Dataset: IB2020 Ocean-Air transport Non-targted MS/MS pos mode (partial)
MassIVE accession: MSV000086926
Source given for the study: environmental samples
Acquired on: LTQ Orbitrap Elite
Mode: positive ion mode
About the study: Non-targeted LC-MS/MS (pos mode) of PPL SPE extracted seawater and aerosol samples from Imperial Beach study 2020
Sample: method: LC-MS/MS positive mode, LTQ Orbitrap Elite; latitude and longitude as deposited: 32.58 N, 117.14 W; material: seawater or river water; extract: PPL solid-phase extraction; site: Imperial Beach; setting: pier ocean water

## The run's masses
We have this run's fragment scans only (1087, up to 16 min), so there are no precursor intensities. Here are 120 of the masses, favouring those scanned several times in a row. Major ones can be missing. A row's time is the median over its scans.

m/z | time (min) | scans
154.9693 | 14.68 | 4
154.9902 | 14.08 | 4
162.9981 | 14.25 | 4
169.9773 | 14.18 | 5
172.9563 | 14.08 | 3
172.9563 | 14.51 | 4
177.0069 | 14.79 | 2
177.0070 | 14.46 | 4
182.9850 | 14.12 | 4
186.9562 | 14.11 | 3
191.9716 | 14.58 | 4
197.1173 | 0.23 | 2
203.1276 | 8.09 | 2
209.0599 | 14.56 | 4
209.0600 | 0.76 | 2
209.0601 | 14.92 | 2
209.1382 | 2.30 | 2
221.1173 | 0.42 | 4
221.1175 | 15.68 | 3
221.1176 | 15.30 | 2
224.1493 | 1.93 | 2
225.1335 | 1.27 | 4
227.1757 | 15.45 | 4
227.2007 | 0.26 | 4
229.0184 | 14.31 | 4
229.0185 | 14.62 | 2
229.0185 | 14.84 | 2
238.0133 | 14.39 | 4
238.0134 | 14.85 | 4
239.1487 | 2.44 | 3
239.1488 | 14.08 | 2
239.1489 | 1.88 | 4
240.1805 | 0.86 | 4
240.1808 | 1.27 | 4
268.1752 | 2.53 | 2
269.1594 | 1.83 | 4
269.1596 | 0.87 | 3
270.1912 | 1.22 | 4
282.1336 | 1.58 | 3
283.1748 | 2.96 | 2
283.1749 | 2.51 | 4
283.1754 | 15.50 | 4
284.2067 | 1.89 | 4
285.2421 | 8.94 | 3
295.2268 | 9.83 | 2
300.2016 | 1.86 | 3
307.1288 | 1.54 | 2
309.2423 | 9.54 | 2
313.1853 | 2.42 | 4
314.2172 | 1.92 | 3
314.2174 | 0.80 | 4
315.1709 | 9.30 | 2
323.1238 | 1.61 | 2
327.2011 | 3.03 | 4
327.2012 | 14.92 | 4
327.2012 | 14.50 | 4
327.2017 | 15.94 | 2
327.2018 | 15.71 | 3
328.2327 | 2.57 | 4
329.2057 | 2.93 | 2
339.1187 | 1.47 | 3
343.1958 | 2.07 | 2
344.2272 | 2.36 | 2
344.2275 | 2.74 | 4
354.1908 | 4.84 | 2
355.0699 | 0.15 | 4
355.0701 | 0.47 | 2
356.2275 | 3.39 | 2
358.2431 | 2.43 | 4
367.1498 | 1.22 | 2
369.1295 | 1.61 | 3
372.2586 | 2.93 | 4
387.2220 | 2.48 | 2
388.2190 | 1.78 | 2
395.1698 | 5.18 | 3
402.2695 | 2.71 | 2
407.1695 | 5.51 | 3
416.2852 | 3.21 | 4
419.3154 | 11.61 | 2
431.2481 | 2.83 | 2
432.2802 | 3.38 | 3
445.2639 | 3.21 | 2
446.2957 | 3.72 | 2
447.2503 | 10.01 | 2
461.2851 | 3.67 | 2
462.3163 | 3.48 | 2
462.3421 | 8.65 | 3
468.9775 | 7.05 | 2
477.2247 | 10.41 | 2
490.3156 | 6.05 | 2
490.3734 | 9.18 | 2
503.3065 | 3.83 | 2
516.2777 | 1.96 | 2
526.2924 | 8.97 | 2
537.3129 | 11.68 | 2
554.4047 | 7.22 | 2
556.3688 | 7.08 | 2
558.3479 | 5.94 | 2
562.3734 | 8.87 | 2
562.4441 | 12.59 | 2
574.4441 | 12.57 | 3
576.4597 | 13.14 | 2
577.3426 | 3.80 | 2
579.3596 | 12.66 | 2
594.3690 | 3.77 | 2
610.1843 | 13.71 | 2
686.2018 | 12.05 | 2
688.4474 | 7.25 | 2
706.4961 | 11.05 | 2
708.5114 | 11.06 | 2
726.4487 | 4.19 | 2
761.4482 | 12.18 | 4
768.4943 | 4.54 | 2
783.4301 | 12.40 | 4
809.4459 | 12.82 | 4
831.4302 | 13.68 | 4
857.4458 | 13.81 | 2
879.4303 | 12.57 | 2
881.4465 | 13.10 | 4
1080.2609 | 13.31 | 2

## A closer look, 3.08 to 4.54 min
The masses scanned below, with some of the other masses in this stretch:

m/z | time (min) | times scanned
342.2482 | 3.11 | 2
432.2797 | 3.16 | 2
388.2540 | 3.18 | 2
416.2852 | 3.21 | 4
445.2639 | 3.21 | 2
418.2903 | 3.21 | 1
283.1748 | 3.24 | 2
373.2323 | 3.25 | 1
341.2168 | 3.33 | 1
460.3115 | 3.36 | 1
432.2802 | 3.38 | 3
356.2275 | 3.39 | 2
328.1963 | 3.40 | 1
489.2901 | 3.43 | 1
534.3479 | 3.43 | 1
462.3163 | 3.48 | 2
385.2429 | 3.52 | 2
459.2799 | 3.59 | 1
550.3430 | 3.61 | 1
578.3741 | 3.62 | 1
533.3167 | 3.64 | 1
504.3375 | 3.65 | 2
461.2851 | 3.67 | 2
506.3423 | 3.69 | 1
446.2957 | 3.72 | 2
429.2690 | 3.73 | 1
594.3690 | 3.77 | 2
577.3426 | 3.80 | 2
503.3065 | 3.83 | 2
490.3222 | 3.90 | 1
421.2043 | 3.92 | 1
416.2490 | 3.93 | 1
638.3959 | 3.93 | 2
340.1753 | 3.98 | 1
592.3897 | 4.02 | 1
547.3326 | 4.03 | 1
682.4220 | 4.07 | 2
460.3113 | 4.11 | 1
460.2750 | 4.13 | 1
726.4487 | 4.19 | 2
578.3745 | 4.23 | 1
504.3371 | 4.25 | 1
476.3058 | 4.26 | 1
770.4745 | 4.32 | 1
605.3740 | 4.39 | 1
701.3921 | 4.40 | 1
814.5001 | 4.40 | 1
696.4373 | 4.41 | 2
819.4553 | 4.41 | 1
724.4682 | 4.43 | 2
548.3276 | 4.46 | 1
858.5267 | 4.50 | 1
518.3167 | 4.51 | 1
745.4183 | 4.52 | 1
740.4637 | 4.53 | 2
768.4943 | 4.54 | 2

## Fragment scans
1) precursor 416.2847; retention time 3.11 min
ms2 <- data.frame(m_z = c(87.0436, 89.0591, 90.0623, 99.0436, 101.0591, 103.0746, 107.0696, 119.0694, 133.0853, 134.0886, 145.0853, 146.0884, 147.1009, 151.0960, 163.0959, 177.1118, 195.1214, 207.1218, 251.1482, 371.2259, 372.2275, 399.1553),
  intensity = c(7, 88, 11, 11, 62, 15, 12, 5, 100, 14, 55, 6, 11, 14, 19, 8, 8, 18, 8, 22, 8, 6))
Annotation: C18H42NO9+; most likely C18H38O9 as [M+NH4]+. No structure assigned.
Annotated peaks: 371.2259 C16H35O9+ | 207.1218 C9H19O5+ | 195.1214 C8H19O5+ | 177.1118 C8H17O4+ | 163.0959 C7H15O4+ | 151.0960 C6H15O4+ | 147.1009 C7H15O3+ | 145.0853 C7H13O3+ | 133.0853 C6H13O3+ | 119.0694 C5H11O3+ | 107.0696 C4H11O3+ | 103.0746 C5H11O2+ | 101.0591 C5H9O2+ | 99.0436 C5H7O2+ | 89.0591 C4H9O2+ | 87.0436 C4H7O2+

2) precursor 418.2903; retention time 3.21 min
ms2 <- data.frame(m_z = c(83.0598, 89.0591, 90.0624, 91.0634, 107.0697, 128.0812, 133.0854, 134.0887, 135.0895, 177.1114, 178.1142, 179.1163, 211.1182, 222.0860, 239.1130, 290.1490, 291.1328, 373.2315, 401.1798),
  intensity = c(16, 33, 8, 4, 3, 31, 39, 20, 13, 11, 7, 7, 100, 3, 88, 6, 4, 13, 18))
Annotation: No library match. Formula: undetermined. Mass differences fit C2H7N to 373.2315. Fragments with one fitting formula: 133.0854 C6H13O3+, 128.0812 C5H10N3O+, 89.0591 C4H9O2+, 83.0598 C4H7N2+. Often a marker: 133.0854 (polyethylene glycol unit), 89.0591 (polyethylene glycol unit); isomers are possible.

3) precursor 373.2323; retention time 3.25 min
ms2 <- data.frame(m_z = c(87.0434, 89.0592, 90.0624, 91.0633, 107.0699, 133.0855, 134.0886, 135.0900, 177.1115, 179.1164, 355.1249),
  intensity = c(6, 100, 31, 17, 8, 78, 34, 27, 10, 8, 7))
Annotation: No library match. Formula: undetermined. Fragments with one fitting formula: 133.0855 C6H13O3+, 107.0699 C4H11O3+, 89.0592 C4H9O2+, 87.0434 C4H7O2+. Often a marker: 133.0855 (polyethylene glycol unit), 89.0592 (polyethylene glycol unit); isomers are possible.

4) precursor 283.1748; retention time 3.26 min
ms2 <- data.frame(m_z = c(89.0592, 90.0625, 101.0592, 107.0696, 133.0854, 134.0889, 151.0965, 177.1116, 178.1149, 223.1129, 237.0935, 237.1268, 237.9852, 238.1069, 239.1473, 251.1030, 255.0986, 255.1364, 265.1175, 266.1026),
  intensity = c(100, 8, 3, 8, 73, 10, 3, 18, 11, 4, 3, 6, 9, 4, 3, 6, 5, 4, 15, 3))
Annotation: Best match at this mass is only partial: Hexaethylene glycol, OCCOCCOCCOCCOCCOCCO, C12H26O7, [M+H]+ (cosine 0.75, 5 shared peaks). Formula candidates: C12H27O7+ 0.62. If right, neutral C12H26O7, [M+H]+. Assuming C12H27O7+: peaks explained: 177.1116 C8H17O4+, 133.0854 C6H13O3+, 107.0696 C4H11O3+, 89.0592 C4H9O2+.

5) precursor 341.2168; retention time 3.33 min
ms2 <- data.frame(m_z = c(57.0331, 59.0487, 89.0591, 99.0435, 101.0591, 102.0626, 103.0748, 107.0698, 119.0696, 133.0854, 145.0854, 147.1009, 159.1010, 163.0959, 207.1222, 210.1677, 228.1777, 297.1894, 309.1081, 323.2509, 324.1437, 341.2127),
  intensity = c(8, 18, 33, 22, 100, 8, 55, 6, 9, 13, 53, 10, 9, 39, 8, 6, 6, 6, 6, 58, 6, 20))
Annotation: C15H33O8+; most likely C15H32O8 as [M+H]+. No structure assigned. This scan alone may not settle the call.
Annotated peaks: 341.2127 C15H33O8+ (precursor) | 297.1894 C13H29O7+ | 207.1222 C9H19O5+ | 163.0959 C7H15O4+ | 159.1010 C8H15O3+ | 147.1009 C7H15O3+ | 145.0854 C7H13O3+ | 133.0854 C6H13O3+ | 119.0696 C5H11O3+ | 107.0698 C4H11O3+ | 103.0748 C5H11O2+ | 101.0591 C5H9O2+ | 99.0435 C5H7O2+ | 89.0591 C4H9O2+ | 59.0487 C3H7O+ | 57.0331 C3H5O+

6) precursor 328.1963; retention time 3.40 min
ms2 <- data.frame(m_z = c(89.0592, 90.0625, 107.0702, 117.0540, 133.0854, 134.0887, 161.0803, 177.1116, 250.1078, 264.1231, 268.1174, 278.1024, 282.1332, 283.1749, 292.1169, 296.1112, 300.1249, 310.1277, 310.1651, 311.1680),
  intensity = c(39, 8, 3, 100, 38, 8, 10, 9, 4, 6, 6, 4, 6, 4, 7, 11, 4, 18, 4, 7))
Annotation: Tentatively COC(=O)COCCOCCOCCOCCOCCO (C13H26O8, [M+NH4]+).
Annotated peaks: 311.1680 C13H27O8+ | 177.1116 C8H17O4+ | 161.0803 C7H13O4+ | 133.0854 C6H13O3+ | 117.0540 C5H9O3+ | 89.0592 C4H9O2+
Structure candidates for C13H26O8 [M+NH4]+, most likely first: COC(=O)COCCOCCOCCOCCOCCO 0.69 | other 0.31

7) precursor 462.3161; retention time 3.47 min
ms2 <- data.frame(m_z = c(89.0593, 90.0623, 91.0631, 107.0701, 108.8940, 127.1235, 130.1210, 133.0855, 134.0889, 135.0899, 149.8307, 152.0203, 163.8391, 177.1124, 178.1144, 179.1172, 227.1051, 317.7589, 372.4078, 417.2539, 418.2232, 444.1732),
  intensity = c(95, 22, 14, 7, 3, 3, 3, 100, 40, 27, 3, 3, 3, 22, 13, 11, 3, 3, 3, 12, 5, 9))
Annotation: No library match. Formula: undetermined. Fragments with one fitting formula: 133.0855 C6H13O3+, 107.0701 C4H11O3+, 89.0593 C4H9O2+. Often a marker: 133.0855 (polyethylene glycol unit), 89.0593 (polyethylene glycol unit); isomers are possible.

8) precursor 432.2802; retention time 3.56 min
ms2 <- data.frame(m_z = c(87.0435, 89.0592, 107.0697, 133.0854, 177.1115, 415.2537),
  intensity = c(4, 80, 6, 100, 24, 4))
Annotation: [M+NH4]+ of C18H38O10, probably Nonaethylene glycol, OCCOCCOCCOCCOCCOCCOCCOCCOCCO. Class: Organooxygen compounds.
Annotated peaks: 177.1115 C8H17O4+ (*CCOCCOCCOCCO) | 133.0854 C6H13O3+ (*CCOCCOCCO) | 107.0697 C4H11O3+ (*OCCOCCO) | 89.0592 C4H9O2+ (*CCOCCO) | 87.0435 C4H7O2+
Structure candidates for C18H38O10 [M+NH4]+, most likely first: Nonaethylene glycol, OCCOCCOCCOCCOCCOCCOCCOCCOCCO 0.88 | other 0.12

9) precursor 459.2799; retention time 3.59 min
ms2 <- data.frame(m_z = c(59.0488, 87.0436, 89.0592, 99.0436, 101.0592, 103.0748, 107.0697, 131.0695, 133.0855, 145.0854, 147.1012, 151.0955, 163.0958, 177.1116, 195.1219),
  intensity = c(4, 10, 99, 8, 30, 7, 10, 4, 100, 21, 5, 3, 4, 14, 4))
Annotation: Tentatively decaethylene glycol, OCCOCCOCCOCCOCCOCCOCCOCCOCCOCCO (C20H42O11, [M+H]+).
Annotated peaks: 177.1116 C8H17O4+ | 147.1012 C7H15O3+ | 145.0854 C7H13O3+ | 133.0855 C6H13O3+ | 107.0697 C4H11O3+ | 103.0748 C5H11O2+ | 101.0592 C5H9O2+ | 99.0436 C5H7O2+ | 89.0592 C4H9O2+ | 87.0436 C4H7O2+
Structure candidates for C20H42O11 [M+H]+, most likely first: decaethylene glycol, OCCOCCOCCOCCOCCOCCOCCOCCOCCOCCO 0.67 | other 0.33

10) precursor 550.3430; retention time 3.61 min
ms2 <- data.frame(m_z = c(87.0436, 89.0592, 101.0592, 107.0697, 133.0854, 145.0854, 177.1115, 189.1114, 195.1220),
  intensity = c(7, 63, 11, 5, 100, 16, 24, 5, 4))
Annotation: Tentatively OCCOCCOCCOCC(COCCOCCO)(COCCOCCO)COCCOCCO or a related isomer (C23H48O13, [M+NH4]+).
Annotated peaks: 189.1114 C9H17O4+ | 177.1115 C8H17O4+ | 145.0854 C7H13O3+ | 133.0854 C6H13O3+ | 107.0697 C4H11O3+ | 101.0592 C5H9O2+ | 89.0592 C4H9O2+ | 87.0436 C4H7O2+

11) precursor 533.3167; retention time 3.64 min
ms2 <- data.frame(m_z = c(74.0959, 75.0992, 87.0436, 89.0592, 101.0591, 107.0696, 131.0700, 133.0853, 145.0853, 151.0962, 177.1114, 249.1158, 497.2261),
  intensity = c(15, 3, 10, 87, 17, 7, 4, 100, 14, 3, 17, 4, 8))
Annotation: Elutes with scan 10, and the two masses fit one molecule, C23H48O13, as [M+NH4]+ there and [M+H]+ here. Tentatively OCCOCCOCCOCC(COCCOCCO)(COCCOCCO)COCCOCCO or a related isomer (C23H48O13, [M+H]+).
Annotated peaks: 177.1114 C8H17O4+ | 145.0853 C7H13O3+ | 133.0853 C6H13O3+ | 131.0700 C6H11O3+ | 107.0696 C4H11O3+ | 101.0591 C5H9O2+ | 89.0592 C4H9O2+ | 87.0436 C4H7O2+

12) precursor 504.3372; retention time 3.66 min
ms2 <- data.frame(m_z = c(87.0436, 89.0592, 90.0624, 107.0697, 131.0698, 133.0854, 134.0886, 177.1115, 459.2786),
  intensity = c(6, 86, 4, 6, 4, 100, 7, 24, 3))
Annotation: Tentatively CCOCCOCCOCCOCCOCCOCCOCCOCCOCCOCCO (C22H46O11, [M+NH4]+).
Annotated peaks: 177.1115 C8H17O4+ | 133.0854 C6H13O3+ | 107.0697 C4H11O3+ | 89.0592 C4H9O2+ | 87.0436 C4H7O2+
Structure candidates for C22H46O11 [M+NH4]+, most likely first: CCOCCOCCOCCOCCOCCOCCOCCOCCOCCOCCO 0.64 | OCCOCCOCCOCCOCCCCOCCOCCOCCOCCOCCO 0.03 | other 0.33

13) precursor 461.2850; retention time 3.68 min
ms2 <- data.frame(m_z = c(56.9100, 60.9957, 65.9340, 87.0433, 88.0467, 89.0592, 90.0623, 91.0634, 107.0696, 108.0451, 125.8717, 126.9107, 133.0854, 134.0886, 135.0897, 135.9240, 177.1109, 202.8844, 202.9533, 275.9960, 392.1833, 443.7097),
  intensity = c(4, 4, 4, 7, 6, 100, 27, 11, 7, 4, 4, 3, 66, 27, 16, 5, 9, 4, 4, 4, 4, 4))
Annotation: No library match. Formula candidates: C22H41N2O8+ 0.13. Fragments with one fitting formula: 133.0854 C6H13O3+, 107.0696 C4H11O3+, 89.0592 C4H9O2+, 87.0433 C4H7O2+. Often a marker: 133.0854 (polyethylene glycol unit), 89.0592 (polyethylene glycol unit); isomers are possible.

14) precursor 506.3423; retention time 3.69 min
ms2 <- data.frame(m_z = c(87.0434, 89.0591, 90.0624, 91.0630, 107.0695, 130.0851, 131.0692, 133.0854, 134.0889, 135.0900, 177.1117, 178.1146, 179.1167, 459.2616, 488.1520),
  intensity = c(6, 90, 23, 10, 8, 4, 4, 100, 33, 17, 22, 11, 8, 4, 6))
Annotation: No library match. Formula: undetermined. Fragments with one fitting formula: 133.0854 C6H13O3+, 107.0695 C4H11O3+, 89.0591 C4H9O2+, 87.0434 C4H7O2+. Often a marker: 133.0854 (polyethylene glycol unit), 89.0591 (polyethylene glycol unit); isomers are possible.

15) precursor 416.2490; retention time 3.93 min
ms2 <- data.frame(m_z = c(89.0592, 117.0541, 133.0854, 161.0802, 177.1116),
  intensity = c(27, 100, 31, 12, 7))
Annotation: [M+NH4]+ of C17H34O10, probably COC(=O)COCCOCCOCCOCCOCCOCCOCCO.
Annotated peaks: 177.1116 C8H17O4+ (*CCOCCOCCOCCO) | 161.0802 C7H13O4+ | 133.0854 C6H13O3+ (*CCOCCOCCO) | 117.0541 C5H9O3+ | 89.0592 C4H9O2+ (*CCOCCO)
Structure candidates for C17H34O10 [M+NH4]+, most likely first: COC(=O)COCCOCCOCCOCCOCCOCCOCCO 0.70 | O=C(O)CCOCCOCCOCCOCCOCCOCCOCCO 0.04 | other 0.26

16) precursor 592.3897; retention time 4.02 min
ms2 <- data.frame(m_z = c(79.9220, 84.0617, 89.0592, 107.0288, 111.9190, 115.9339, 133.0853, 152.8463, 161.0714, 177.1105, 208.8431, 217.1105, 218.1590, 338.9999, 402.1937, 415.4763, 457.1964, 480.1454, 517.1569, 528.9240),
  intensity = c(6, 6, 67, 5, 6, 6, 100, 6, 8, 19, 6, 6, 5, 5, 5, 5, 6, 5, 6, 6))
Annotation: C26H58NO13+; most likely C26H54O13 as [M+NH4]+. No structure assigned. Class: Organooxygen compounds. This scan alone may not settle the call.
Annotated peaks: 177.1105 C8H17O4+ | 133.0853 C6H13O3+ | 89.0592 C4H9O2+

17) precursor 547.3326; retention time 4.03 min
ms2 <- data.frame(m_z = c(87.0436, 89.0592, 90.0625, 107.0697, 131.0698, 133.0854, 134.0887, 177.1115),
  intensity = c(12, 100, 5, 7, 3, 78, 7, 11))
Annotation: [M+H]+ of C24H50O13, probably dodecaethylene glycol, OCCOCCOCCOCCOCCOCCOCCOCCOCCOCCOCCOCCO.
Annotated peaks: 177.1115 C8H17O4+ (*CCOCCOCCOCCO) | 133.0854 C6H13O3+ (*CCOCCOCCO) | 107.0697 C4H11O3+ (*OCCOCCO) | 89.0592 C4H9O2+ (*CCOCCO) | 87.0436 C4H7O2+
Structure candidates for C24H50O13 [M+H]+, most likely first: dodecaethylene glycol, OCCOCCOCCOCCOCCOCCOCCOCCOCCOCCOCCOCCO 0.84 | other 0.16

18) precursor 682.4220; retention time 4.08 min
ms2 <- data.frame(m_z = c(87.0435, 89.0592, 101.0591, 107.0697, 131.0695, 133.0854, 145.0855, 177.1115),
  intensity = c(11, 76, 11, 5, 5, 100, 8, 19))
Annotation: C29H64NO16+; most likely C29H60O16 as [M+NH4]+. No structure assigned.
Annotated peaks: 177.1115 C8H17O4+ | 145.0855 C7H13O3+ | 133.0854 C6H13O3+ | 131.0695 C6H11O3+ | 107.0697 C4H11O3+ | 101.0591 C5H9O2+ | 89.0592 C4H9O2+ | 87.0435 C4H7O2+
Structure candidates for C29H60O16 [M+NH4]+, most likely first: OCCOCCOCCOCCOCCOCCOCCOCC(O)COCCOCCOCCOCCOCCOCCO (in silico) 0.09 | COC(O)COCCOCCOCCOCCOCCOCCOCCOCCOCCOCCOCCOCCOCCO 0.05 | OCCOCCOCCOCCOCCOCCOCC(O)CC(O)COCCOCCOCCOCCOCCOCCO (in silico) 0.03 | other 0.83

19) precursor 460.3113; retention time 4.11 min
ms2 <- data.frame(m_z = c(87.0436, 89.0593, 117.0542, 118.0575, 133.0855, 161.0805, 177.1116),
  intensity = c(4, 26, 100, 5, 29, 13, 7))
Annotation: C20H46NO10+; most likely C20H42O10 as [M+NH4]+. No structure assigned.
Annotated peaks: 177.1116 C8H17O4+ | 161.0805 C7H13O4+ | 133.0855 C6H13O3+ | 117.0542 C5H9O3+ | 89.0593 C4H9O2+

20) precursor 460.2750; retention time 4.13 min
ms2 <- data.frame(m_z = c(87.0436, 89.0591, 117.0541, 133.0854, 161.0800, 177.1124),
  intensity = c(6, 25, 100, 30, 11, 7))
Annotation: [M+NH4]+ of C19H38O11, probably COC(=O)COCCOCCOCCOCCOCCOCCOCCOCCO. Class: Carboxylic acids and derivatives.
Annotated peaks: 177.1124 C8H17O4+ (*CCOCCOCCOCCO) | 161.0800 C7H13O4+ | 133.0854 C6H13O3+ (*CCOCCOCCO) | 117.0541 C5H9O3+ | 89.0591 C4H9O2+ (*CCOCCO) | 87.0436 C4H7O2+
Structure candidates for C19H38O11 [M+NH4]+, most likely first: COC(=O)COCCOCCOCCOCCOCCOCCOCCOCCO 0.73 | O=C(O)CCOCCOCCOCCOCCOCCOCCOCCOCCO 0.05 | other 0.22

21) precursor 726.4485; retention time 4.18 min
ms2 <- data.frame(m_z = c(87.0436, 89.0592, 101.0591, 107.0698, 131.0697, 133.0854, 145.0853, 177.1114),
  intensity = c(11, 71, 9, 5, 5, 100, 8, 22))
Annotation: C31H68NO17+; most likely C31H64O17 as [M+NH4]+. No structure assigned.
Annotated peaks: 177.1114 C8H17O4+ | 145.0853 C7H13O3+ | 133.0854 C6H13O3+ | 131.0697 C6H11O3+ | 107.0698 C4H11O3+ | 101.0591 C5H9O2+ | 89.0592 C4H9O2+ | 87.0436 C4H7O2+
Structure candidates for C31H64O17 [M+NH4]+, most likely first: OCCOCCOCCOCCOCCOCCOCCOCC(O)COCCOCCOCCOCCOCCOCCOCCO (in silico) 0.07 | OCCOCCOCCOCCOCCOCCOCCOCCOCC(O)COCCOCCOCCOCCOCCOCCO (in silico) 0.03 | other 0.90

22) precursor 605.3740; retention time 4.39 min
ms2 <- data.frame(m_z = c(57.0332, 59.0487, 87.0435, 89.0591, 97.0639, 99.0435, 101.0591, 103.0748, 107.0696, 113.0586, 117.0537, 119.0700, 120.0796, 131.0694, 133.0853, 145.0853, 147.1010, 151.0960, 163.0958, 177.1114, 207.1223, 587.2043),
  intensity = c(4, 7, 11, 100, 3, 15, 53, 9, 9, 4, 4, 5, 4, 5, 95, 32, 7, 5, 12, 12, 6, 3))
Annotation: [M+H]+ of C27H56O14, probably COCCOCCOCCOCCOCCOCCOCCOCCOCCOCCOCCOCCOCCO.
Annotated peaks: 207.1223 C9H19O5+ | 177.1114 C8H17O4+ | 163.0958 C7H15O4+ | 151.0960 C6H15O4+ (*OCCOCCOCCO) | 147.1010 C7H15O3+ (*CCOCCOCCOC) | 145.0853 C7H13O3+ | 133.0853 C6H13O3+ | 131.0694 C6H11O3+ | 119.0700 C5H11O3+ | 117.0537 C5H9O3+ | 107.0696 C4H11O3+ (*OCCOCCO) | 103.0748 C5H11O2+ (*CCOCCOC) | 101.0591 C5H9O2+ | 99.0435 C5H7O2+ | 89.0591 C4H9O2+ | 87.0435 C4H7O2+ | 59.0487 C3H7O+
Structure candidates for C27H56O14 [M+H]+, most likely first: COCCOCCOCCOCCOCCOCCOCCOCCOCCOCCOCCOCCOCCO 0.71 | other 0.29

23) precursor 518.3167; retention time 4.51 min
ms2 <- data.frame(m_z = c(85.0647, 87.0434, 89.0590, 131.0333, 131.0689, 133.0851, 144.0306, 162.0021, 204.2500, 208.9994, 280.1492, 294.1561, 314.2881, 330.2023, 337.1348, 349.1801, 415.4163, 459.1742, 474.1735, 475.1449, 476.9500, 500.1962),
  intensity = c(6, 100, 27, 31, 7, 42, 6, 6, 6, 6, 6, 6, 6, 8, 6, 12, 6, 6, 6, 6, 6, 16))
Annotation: Ion formula probably C22H48NO12+. Class: Carboxylic acids and derivatives.
Annotated peaks: 162.0021 C4H4NO6+ | 133.0851 C6H13O3+ | 131.0689 C6H11O3+ | 131.0333 C5H7O4+ | 89.0590 C4H9O2+ | 87.0434 C4H7O2+ | 85.0647 C5H9O+

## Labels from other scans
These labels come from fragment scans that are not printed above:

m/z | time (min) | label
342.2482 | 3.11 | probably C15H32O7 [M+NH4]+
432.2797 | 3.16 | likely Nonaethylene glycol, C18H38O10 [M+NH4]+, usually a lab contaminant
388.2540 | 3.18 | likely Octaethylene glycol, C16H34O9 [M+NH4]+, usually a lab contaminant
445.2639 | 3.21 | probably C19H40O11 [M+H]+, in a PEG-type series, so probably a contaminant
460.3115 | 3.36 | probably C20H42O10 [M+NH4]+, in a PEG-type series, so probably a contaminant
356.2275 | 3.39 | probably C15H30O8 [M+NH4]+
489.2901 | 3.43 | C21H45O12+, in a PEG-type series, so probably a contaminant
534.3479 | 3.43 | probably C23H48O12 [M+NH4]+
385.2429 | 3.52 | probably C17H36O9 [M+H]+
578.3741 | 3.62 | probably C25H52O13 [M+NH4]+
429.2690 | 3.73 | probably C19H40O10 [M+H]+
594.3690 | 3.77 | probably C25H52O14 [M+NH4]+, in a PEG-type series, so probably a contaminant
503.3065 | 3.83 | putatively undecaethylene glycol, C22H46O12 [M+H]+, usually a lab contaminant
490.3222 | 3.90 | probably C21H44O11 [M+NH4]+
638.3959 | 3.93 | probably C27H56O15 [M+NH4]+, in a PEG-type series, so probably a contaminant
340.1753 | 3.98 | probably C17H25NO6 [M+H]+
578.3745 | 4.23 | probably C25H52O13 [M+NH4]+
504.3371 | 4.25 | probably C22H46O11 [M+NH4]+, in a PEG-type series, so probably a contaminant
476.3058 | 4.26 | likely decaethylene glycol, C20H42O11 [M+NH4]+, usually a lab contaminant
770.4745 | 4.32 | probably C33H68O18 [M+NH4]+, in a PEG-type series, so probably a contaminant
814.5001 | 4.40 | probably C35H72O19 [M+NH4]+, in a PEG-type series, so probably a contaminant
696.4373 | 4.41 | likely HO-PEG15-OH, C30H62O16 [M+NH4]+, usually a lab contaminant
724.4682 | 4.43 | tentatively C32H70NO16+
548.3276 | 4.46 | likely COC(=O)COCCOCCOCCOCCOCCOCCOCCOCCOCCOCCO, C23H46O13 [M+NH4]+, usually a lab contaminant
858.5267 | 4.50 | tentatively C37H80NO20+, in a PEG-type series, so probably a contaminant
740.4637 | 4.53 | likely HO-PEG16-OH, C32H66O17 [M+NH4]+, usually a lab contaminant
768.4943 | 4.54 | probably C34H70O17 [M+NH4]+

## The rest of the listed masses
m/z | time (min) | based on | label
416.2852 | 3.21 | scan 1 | probably C18H38O9 [M+NH4]+, in a PEG-type series, so probably a contaminant
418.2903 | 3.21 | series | likely an ethoxylated polymer, in a series with steps of C2H4O
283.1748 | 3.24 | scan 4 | not assigned
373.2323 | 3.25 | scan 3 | not assigned
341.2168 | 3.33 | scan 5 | probably C15H32O8 [M+H]+
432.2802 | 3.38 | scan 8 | likely Nonaethylene glycol, C18H38O10 [M+NH4]+, usually a lab contaminant
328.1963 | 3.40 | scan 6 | tentatively COC(=O)COCCOCCOCCOCCOCCO, C13H26O8 [M+NH4]+, usually a lab contaminant
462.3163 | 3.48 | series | likely an ethoxylated polymer, in a series with steps of C2H4O
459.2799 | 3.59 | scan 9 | tentatively decaethylene glycol, C20H42O11 [M+H]+, usually a lab contaminant
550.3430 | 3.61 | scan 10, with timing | probably [M+NH4]+ of the molecule that gives 533.3167 (tentatively OCCOCCOCCOCC(COCCOCCO)(COCCOCCO)COCCOCCO or an isomer), usually a lab contaminant
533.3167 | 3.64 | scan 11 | tentatively OCCOCCOCCOCC(COCCOCCO)(COCCOCCO)COCCOCCO or an isomer, C23H48O13 [M+H]+, usually a lab contaminant
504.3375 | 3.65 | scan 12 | tentatively CCOCCOCCOCCOCCOCCOCCOCCOCCOCCOCCO, C22H46O11 [M+NH4]+, usually a lab contaminant
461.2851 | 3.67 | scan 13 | not assigned
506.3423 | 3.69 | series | likely an ethoxylated polymer, in a series with steps of C2H4O
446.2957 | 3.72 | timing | probably [M+NH4]+ of the molecule that gives 429.2690 (C19H40O10)
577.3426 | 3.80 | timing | probably [M+H]+ of the molecule that gives 594.3690 (C25H52O14), in a PEG-type series, so probably a contaminant
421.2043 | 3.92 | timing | probably [M+Na]+ of the molecule that gives 416.2490 (likely COC(=O)COCCOCCOCCOCCOCCOCCOCCO), usually a lab contaminant
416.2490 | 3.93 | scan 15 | likely COC(=O)COCCOCCOCCOCCOCCOCCOCCO, C17H34O10 [M+NH4]+, usually a lab contaminant
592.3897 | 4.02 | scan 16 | probably C26H54O13 [M+NH4]+, in a PEG-type series, so probably a contaminant
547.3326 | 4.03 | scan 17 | likely dodecaethylene glycol, C24H50O13 [M+H]+, usually a lab contaminant
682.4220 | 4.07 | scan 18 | probably C29H60O16 [M+NH4]+, in a PEG-type series, so probably a contaminant
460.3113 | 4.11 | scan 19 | probably C20H42O10 [M+NH4]+, in a PEG-type series, so probably a contaminant
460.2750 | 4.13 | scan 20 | likely COC(=O)COCCOCCOCCOCCOCCOCCOCCOCCO, C19H38O11 [M+NH4]+, usually a lab contaminant
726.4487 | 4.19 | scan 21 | probably C31H64O17 [M+NH4]+, in a PEG-type series, so probably a contaminant
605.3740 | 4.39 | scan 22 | likely COCCOCCOCCOCCOCCOCCOCCOCCOCCOCCOCCOCCOCCO, C27H56O14 [M+H]+, usually a lab contaminant
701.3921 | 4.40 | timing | probably [M+Na]+ of the molecule that gives 696.4373 (likely HO-PEG15-OH), usually a lab contaminant
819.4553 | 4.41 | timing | probably [M+Na]+ of the molecule that gives 814.5001 (C35H72O19), in a PEG-type series, so probably a contaminant
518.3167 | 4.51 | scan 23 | tentatively C22H48NO12+
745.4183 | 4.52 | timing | probably [M+Na]+ of the molecule that gives 740.4637 (likely HO-PEG16-OH), usually a lab contaminant

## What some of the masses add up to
- At 3.64 min, 2 masses probably come from one molecule, tentatively OCCOCCOCCOCC(COCCOCCO)(COCCOCCO)COCCOCCO or an isomer (C23H48O13), usually a lab contaminant: 533.3167 [M+H]+ and 550.3430 [M+NH4]+.
- At 3.73 min, 2 masses probably come from one molecule, C19H40O10: 429.2690 [M+H]+ and 446.2957 [M+NH4]+.
- At 3.77 min, 2 masses probably come from one molecule, C25H52O14, in a PEG-type series, so probably a contaminant: 594.3690 [M+NH4]+ and 577.3426 [M+H]+.
- At 3.93 min, 2 masses probably come from one molecule, likely COC(=O)COCCOCCOCCOCCOCCOCCOCCO (C17H34O10), usually a lab contaminant: 416.2490 [M+NH4]+ and 421.2043 [M+Na]+.
- At 4.40 min, 2 masses probably come from one molecule, C35H72O19, in a PEG-type series, so probably a contaminant: 814.5001 [M+NH4]+ and 819.4553 [M+Na]+.
- At 4.41 min, 2 masses probably come from one molecule, likely HO-PEG15-OH (C30H62O16), usually a lab contaminant: 696.4373 [M+NH4]+ and 701.3921 [M+Na]+.
- At 4.53 min, 2 masses probably come from one molecule, likely HO-PEG16-OH (C32H66O17), usually a lab contaminant: 740.4637 [M+NH4]+ and 745.4183 [M+Na]+.